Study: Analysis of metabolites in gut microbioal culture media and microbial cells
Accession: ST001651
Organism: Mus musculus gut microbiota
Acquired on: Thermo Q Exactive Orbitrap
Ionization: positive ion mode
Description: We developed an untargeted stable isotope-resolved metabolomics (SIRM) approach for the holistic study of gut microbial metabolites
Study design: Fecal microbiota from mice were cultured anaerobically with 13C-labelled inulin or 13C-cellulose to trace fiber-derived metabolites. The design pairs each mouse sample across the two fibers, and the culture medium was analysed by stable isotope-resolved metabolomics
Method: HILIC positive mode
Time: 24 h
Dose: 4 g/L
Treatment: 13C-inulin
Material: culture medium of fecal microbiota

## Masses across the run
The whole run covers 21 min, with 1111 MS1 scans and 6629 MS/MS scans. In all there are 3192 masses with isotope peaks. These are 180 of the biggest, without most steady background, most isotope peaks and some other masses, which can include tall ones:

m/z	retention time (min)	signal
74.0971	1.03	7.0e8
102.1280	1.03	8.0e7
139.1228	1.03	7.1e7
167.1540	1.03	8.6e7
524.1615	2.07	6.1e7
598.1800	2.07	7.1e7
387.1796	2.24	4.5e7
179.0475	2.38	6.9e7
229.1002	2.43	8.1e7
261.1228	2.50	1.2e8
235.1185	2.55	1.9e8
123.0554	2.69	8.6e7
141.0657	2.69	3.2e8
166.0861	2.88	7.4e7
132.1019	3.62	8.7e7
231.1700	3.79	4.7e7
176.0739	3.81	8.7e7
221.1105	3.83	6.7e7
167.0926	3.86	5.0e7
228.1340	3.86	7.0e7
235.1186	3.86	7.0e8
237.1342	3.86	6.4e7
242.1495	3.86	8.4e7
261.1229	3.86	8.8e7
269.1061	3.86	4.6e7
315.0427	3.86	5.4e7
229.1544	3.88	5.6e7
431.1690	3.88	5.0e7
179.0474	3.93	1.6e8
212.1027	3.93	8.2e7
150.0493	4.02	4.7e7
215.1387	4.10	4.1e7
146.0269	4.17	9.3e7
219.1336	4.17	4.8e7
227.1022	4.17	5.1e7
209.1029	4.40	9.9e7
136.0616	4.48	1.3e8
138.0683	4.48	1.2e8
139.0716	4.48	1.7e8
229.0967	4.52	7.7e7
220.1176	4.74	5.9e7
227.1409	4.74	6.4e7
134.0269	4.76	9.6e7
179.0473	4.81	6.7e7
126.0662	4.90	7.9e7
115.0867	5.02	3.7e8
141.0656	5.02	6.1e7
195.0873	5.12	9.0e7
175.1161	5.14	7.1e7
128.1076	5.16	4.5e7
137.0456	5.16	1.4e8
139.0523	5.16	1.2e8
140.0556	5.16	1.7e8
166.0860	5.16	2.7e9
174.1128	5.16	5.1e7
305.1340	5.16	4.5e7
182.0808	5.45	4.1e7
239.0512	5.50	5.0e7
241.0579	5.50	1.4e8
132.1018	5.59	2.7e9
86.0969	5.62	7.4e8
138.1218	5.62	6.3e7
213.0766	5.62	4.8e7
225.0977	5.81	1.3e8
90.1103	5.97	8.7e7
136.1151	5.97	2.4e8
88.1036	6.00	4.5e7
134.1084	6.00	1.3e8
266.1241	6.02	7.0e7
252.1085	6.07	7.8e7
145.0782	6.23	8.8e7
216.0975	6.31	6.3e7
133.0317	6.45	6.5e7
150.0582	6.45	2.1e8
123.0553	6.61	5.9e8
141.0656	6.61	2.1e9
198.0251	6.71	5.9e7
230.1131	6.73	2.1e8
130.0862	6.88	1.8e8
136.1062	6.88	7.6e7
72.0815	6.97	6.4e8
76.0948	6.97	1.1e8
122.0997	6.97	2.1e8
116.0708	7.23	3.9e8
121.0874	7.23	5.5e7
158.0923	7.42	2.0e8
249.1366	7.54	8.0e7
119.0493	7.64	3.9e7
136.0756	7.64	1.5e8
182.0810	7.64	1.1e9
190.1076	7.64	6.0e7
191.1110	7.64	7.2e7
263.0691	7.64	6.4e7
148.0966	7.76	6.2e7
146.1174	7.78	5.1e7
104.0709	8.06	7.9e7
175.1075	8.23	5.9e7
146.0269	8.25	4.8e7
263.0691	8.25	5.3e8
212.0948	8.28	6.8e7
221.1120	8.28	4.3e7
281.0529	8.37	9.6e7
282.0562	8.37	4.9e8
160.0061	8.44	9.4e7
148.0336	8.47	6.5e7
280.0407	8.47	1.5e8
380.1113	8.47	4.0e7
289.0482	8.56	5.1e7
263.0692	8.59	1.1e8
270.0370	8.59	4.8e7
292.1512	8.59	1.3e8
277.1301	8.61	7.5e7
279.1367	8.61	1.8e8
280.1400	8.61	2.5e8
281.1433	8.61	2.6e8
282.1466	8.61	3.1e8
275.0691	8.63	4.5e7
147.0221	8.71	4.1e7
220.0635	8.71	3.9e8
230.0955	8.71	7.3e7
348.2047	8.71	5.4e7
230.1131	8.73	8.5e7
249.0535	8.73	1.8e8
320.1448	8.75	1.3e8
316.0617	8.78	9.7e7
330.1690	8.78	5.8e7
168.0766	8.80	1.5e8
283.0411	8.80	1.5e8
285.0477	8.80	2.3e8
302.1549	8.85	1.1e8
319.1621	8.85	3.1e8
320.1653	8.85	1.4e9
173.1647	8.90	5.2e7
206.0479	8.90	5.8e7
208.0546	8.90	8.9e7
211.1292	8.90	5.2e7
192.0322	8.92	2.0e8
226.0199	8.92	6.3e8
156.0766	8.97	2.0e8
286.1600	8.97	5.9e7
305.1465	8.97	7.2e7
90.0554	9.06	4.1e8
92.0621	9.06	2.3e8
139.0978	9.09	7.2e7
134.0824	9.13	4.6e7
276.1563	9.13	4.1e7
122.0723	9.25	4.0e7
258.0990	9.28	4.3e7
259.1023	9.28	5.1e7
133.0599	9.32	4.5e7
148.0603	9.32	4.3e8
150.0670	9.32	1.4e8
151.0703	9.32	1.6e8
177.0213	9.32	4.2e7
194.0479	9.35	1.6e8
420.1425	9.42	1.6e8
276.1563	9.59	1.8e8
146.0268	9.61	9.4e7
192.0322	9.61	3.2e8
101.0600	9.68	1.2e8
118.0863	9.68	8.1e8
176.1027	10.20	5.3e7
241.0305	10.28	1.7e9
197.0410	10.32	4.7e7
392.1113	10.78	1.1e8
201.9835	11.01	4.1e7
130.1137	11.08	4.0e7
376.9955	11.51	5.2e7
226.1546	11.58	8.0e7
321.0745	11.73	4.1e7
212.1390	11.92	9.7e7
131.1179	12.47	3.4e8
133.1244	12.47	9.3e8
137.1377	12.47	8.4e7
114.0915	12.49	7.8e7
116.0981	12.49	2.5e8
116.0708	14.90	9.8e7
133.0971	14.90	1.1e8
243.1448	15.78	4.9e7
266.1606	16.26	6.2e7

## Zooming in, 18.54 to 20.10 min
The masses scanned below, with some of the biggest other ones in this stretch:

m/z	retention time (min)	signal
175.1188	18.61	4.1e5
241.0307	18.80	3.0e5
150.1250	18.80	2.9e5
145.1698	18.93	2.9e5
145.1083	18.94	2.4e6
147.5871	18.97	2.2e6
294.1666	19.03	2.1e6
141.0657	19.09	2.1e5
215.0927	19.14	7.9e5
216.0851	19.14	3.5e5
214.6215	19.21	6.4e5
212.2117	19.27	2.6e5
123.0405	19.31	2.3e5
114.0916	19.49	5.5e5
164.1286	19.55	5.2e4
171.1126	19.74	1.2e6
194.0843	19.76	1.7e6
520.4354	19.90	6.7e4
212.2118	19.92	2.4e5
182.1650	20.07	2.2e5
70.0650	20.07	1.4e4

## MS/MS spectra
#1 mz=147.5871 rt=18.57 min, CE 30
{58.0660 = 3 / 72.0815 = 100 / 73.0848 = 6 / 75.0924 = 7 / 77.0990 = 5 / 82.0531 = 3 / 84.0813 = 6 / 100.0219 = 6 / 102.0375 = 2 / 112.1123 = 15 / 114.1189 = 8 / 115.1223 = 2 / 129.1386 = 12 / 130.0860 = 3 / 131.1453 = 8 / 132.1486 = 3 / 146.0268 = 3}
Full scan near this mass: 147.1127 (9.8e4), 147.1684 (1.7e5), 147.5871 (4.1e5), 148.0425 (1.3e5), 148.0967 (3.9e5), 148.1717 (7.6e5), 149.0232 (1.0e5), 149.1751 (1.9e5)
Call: Unknown. The spectrum may be mixed.

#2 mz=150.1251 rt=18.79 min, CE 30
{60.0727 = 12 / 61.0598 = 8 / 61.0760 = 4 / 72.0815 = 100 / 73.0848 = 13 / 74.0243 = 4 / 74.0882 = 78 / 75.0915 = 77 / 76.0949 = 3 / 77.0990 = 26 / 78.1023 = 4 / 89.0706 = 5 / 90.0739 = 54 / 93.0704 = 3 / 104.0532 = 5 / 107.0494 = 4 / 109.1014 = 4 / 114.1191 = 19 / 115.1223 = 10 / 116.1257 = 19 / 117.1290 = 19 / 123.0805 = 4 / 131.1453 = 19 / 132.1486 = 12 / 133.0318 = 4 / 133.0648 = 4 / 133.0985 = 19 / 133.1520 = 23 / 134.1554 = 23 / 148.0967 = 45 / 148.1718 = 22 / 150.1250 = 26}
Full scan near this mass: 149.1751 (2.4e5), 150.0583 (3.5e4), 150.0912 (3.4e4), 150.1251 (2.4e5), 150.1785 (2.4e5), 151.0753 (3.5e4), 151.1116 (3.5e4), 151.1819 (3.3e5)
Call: Ion formula probably C8H17NNa+. Another ion of the same compound would help confirm this. Some main peaks are unassigned, so the spectrum may be mixed. The spectrum may be mixed.

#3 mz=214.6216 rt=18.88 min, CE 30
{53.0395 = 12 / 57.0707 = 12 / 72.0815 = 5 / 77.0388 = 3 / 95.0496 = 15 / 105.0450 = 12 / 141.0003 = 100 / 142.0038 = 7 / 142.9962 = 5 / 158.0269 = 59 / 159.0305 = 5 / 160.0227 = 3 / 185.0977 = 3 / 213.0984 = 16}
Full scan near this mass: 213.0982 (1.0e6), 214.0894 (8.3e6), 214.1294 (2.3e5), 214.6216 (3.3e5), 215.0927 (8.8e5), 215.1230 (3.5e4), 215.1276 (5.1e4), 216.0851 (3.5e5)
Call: Unknown. The spectrum may be mixed.

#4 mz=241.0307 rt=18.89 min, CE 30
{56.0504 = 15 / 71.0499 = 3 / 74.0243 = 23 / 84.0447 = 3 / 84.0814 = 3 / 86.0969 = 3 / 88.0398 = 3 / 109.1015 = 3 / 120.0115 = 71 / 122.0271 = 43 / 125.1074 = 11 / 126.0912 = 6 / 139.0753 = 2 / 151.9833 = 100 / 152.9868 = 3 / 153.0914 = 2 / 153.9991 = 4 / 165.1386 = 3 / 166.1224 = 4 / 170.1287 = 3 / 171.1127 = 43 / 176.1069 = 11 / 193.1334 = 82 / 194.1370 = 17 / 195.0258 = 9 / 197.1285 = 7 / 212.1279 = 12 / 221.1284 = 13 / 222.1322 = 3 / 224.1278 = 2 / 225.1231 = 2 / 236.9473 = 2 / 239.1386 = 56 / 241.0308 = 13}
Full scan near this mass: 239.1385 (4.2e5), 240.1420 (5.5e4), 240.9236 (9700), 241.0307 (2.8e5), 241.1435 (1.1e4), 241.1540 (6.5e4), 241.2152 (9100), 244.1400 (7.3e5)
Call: [M+H]+ of C6H12N2O4S2; probably Cystine, NC(CSSCC(N)C(=O)O)C(=O)O or a near isomer. Likely class: Carboxylic acids and derivatives.
Possible structures for C6H12N2O4S2 [M+H]+ (probability):
Cystine, NC(CSSCC(N)C(=O)O)C(=O)O, p=0.25
none of these, p=0.75
Assigned peaks:
m/z 56.0504 C3H6N+
m/z 74.0243 C2H4NO2+
m/z 120.0115 C3H6NO2S+
m/z 122.0271 C3H8NO2S+
m/z 151.9833 C3H6NO2S2+ (loss of C3H7NO2)
m/z 195.0258 C5H11N2O2S2+ (loss of CH2O2)
m/z 241.0308 C6H13N2O4S2+ precursor

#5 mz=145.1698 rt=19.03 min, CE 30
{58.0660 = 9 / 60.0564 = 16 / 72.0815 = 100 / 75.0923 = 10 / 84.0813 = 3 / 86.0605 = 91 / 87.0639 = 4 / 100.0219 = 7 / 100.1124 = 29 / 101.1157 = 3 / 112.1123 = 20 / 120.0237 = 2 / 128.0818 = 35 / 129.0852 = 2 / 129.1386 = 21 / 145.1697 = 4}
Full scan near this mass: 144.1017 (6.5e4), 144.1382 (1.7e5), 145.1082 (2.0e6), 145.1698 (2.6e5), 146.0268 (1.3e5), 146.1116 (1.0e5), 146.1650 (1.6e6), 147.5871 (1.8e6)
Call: Ion formula probably C8H21N2+. This spectrum alone may not be enough to confirm it. The spectrum may be mixed.

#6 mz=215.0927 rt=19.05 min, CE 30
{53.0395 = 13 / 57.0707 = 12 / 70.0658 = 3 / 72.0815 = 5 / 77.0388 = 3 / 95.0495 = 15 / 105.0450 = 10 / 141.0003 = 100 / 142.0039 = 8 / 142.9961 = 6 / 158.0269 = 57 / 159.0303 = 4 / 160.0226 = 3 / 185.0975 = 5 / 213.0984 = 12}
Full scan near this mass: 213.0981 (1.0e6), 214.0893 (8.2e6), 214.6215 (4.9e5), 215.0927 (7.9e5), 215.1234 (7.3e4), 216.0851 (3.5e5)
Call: Mass differences fit C6H10O5 to 53.0395. Fragments with one fitting formula: 105.0450 C6H5N2+, 95.0495 C6H7O+.

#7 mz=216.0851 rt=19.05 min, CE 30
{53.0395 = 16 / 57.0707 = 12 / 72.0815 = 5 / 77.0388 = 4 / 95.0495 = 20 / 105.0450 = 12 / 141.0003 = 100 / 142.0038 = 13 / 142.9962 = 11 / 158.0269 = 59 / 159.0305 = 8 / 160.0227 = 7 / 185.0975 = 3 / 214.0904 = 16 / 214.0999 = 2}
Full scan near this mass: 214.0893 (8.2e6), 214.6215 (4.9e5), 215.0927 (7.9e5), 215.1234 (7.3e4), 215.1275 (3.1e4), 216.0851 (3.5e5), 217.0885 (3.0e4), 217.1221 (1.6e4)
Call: Fragments with one fitting formula: 105.0450 C6H5N2+, 95.0495 C6H7O+, 72.0815 C4H10N+.

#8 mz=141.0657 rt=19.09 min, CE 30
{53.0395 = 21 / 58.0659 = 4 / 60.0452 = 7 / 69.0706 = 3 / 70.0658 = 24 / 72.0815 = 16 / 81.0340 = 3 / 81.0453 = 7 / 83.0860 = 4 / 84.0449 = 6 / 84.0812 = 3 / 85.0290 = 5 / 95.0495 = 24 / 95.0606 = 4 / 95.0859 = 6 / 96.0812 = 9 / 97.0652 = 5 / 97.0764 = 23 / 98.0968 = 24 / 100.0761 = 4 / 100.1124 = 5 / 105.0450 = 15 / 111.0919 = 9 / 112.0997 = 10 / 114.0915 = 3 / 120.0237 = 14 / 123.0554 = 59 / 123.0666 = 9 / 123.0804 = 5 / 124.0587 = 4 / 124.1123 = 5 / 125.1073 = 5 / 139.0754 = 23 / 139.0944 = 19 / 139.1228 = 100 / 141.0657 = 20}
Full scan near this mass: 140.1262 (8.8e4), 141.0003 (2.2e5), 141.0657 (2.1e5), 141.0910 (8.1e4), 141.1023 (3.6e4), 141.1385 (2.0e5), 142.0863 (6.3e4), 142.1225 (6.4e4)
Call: Likely formula C6H8N2O2 ([M+H]+, ion C6H9N2O2+). The spectrum may be mixed.

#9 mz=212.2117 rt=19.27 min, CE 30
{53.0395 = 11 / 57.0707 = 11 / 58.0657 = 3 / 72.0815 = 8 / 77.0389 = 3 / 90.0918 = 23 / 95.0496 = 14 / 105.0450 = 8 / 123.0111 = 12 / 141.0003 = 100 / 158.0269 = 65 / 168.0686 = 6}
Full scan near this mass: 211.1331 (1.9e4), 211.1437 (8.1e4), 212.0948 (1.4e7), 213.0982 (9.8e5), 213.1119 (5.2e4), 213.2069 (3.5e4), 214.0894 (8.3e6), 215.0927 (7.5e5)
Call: Fragments with one fitting formula: 72.0815 C4H10N+. The spectrum may be mixed.

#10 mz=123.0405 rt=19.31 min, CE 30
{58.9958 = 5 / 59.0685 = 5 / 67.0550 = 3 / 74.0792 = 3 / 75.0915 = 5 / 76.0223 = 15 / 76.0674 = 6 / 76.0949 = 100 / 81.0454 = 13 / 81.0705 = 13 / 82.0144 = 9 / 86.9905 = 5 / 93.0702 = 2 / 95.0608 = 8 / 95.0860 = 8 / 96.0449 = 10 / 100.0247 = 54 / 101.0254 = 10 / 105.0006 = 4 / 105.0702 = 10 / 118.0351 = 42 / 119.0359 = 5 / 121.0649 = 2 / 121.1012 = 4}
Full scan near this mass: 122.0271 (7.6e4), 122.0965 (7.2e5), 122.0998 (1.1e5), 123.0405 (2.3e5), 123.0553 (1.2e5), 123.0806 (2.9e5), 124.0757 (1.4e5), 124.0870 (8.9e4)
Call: Unassigned. The spectrum may be mixed.

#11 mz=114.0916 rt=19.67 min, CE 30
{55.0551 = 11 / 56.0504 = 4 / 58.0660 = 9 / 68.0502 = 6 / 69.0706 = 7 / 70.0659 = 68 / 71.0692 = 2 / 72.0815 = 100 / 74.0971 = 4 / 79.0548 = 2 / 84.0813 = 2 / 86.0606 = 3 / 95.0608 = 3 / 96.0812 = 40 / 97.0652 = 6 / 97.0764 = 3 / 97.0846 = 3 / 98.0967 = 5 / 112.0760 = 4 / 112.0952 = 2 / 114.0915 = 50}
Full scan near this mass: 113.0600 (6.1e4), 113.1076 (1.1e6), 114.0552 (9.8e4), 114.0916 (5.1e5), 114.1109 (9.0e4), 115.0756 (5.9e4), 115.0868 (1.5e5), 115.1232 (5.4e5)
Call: Likely formula C6H11NO ([M+H]+, ion C6H12NO+).
Assigned peaks:
m/z 55.0551 C4H7+ (loss of C2H5NO)
m/z 58.0660 C3H8N+ (loss of C3H4O)
m/z 68.0502 C4H6N+ (loss of C2H6O)
m/z 69.0706 C5H9+ (loss of CH3NO)
m/z 70.0659 C4H8N+ (loss of C2H4O)
m/z 72.0815 C4H10N+ (loss of C2H2O)
m/z 96.0812 C6H10N+ (loss of H2O)
m/z 97.0652 C6H9O+ (loss of NH3)
m/z 114.0915 C6H12NO+ precursor

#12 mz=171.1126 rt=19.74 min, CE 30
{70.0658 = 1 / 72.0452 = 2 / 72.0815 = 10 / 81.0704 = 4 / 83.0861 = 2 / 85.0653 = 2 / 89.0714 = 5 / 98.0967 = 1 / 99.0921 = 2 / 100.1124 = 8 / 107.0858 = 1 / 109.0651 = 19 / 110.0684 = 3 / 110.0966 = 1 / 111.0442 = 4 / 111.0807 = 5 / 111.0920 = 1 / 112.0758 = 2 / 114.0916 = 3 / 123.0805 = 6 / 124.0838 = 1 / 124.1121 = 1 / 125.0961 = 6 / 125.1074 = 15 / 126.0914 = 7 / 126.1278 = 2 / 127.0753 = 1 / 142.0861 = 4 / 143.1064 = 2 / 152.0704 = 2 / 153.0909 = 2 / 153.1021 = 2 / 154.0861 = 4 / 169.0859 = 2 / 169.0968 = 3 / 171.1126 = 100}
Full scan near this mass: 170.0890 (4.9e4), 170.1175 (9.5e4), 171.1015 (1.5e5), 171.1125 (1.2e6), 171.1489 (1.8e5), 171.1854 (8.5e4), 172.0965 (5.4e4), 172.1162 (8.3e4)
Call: Likely formula C8H14N2O2 ([M+H]+, ion C8H15N2O2+).
Possible structures for C8H14N2O2 [M+H]+ (probability):
2-methyl-5-propan-2-yl-2,5-dihydropyrazine-3,6-diol, CC1N=C(O)C(C(C)C)N=C1O, p=0.16
1,5-diazecane-2,6-dione, O=C1CCCCNC(=O)CCN1, p=0.03
none of these, p=0.81
Assigned peaks:
m/z 70.0658 C4H8N+
m/z 72.0452 C3H6NO+ (loss of C5H9NO)
m/z 72.0815 C4H10N+ (loss of C4H5NO2)
m/z 81.0704 C6H9+ (loss of C2H6N2O2)
m/z 83.0861 C6H11+ (loss of C2H4N2O2)
m/z 85.0653 C5H9O+ (loss of C3H6N2O)
m/z 89.0714 C3H9N2O+ (loss of C5H6O)
m/z 98.0967 C6H12N+ (loss of C2H3NO2)
m/z 99.0921 C5H11N2+ (loss of C3H4O2)
m/z 100.1124 C6H14N+ (loss of C2HNO2)
m/z 109.0651 C7H9O+ (loss of CH6N2O)
m/z 110.0966 C7H12N+ (loss of CH3NO2)
m/z 111.0442 C6H7O2+ (loss of C2H8N2)
m/z 111.0807 C7H11O+ (loss of CH4N2O)
m/z 112.0758 C6H10NO+ (loss of C2H5NO)
m/z 114.0916 C6H12NO+ (loss of C2H3NO)
m/z 125.1074 C7H13N2+ (loss of CH2O2)
m/z 126.0914 C7H12NO+ (loss of CH3NO)
m/z 127.0753 C7H11O2+ (loss of CH4N2)
m/z 142.0861 C7H12NO2+ (loss of CH3N)
m/z 153.1021 C8H13N2O+ (loss of H2O)
m/z 154.0861 C8H12NO2+ (loss of NH3)
m/z 171.1126 C8H15N2O2+ precursor

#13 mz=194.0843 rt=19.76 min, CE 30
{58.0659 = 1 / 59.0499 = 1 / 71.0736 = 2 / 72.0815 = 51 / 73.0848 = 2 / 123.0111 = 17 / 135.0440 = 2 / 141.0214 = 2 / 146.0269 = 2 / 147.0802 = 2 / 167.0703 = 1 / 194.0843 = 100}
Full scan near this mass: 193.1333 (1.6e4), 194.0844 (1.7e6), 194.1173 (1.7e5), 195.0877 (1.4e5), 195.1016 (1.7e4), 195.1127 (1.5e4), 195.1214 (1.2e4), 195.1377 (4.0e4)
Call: Ion formula probably C7H16NO3S+.
Assigned peaks:
m/z 72.0815 C4H10N+
m/z 123.0111 C3H7O3S+ (loss of C4H9N)
m/z 146.0269 C5H8NO2S+
m/z 194.0843 C7H16NO3S+ precursor

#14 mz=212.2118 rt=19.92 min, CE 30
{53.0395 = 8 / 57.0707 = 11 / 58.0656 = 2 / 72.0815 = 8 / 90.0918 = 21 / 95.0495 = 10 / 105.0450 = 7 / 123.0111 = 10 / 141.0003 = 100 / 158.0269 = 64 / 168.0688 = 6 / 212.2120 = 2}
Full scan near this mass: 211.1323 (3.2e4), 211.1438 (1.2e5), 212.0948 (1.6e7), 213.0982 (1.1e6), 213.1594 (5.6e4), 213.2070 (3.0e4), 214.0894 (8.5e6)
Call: Fragments with one fitting formula: 72.0815 C4H10N+. The spectrum may be mixed.

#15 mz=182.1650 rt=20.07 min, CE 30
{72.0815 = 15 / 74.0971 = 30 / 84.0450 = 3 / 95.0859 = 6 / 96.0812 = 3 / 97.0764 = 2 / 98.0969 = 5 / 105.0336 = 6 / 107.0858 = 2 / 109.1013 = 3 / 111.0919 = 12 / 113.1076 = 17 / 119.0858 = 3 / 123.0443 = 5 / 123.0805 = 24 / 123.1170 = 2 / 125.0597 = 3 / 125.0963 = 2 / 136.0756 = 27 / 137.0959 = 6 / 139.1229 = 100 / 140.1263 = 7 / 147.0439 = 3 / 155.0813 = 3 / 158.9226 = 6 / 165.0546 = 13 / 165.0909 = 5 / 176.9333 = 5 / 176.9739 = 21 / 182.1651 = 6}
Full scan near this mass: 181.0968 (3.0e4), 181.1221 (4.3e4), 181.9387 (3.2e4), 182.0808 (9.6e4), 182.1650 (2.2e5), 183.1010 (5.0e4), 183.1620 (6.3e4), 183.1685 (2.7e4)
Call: Likely formula C10H19N3 ([M+H]+, ion C10H20N3+).
Assigned peaks:
m/z 72.0815 C4H10N+
m/z 74.0971 C4H12N+
m/z 95.0859 C7H11+ (loss of C3H9N3)
m/z 98.0969 C6H12N+ (loss of C4H8N2)
m/z 111.0919 C6H11N2+ (loss of C4H9N)
m/z 113.1076 C6H13N2+ (loss of C4H7N)
m/z 139.1229 C8H15N2+ (loss of C2H5N)
m/z 182.1651 C10H20N3+ precursor

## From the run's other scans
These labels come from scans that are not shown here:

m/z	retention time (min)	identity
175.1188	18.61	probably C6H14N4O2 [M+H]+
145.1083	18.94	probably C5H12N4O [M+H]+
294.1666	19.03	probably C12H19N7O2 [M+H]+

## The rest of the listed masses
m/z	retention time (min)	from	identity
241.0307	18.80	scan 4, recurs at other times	likely Cystine or an isomer, C6H12N2O4S2 [M+H]+ (perhaps background, or a peak's tail)
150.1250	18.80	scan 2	tentatively C8H17NNa+ (the spectrum may be mixed)
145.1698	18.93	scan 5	tentatively C8H21N2+ (the spectrum may be mixed)
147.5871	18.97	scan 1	unassigned
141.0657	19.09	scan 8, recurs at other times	probably C6H8N2O2 [M+H]+ (the spectrum may be mixed) (perhaps background, or a peak's tail)
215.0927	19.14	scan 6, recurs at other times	unassigned (perhaps background, or a peak's tail)
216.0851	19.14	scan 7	unassigned
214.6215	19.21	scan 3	unassigned
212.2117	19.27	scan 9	unassigned
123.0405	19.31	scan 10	unassigned
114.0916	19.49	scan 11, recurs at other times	probably C6H11NO [M+H]+ (perhaps background, or a peak's tail)
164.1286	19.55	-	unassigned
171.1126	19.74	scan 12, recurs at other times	probably C8H14N2O2 [M+H]+ (perhaps background, or a peak's tail)
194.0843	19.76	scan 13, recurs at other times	tentatively C7H16NO3S+ (perhaps background, or a peak's tail)
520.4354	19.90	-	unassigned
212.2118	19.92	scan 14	unassigned
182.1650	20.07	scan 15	probably C10H19N3 [M+H]+
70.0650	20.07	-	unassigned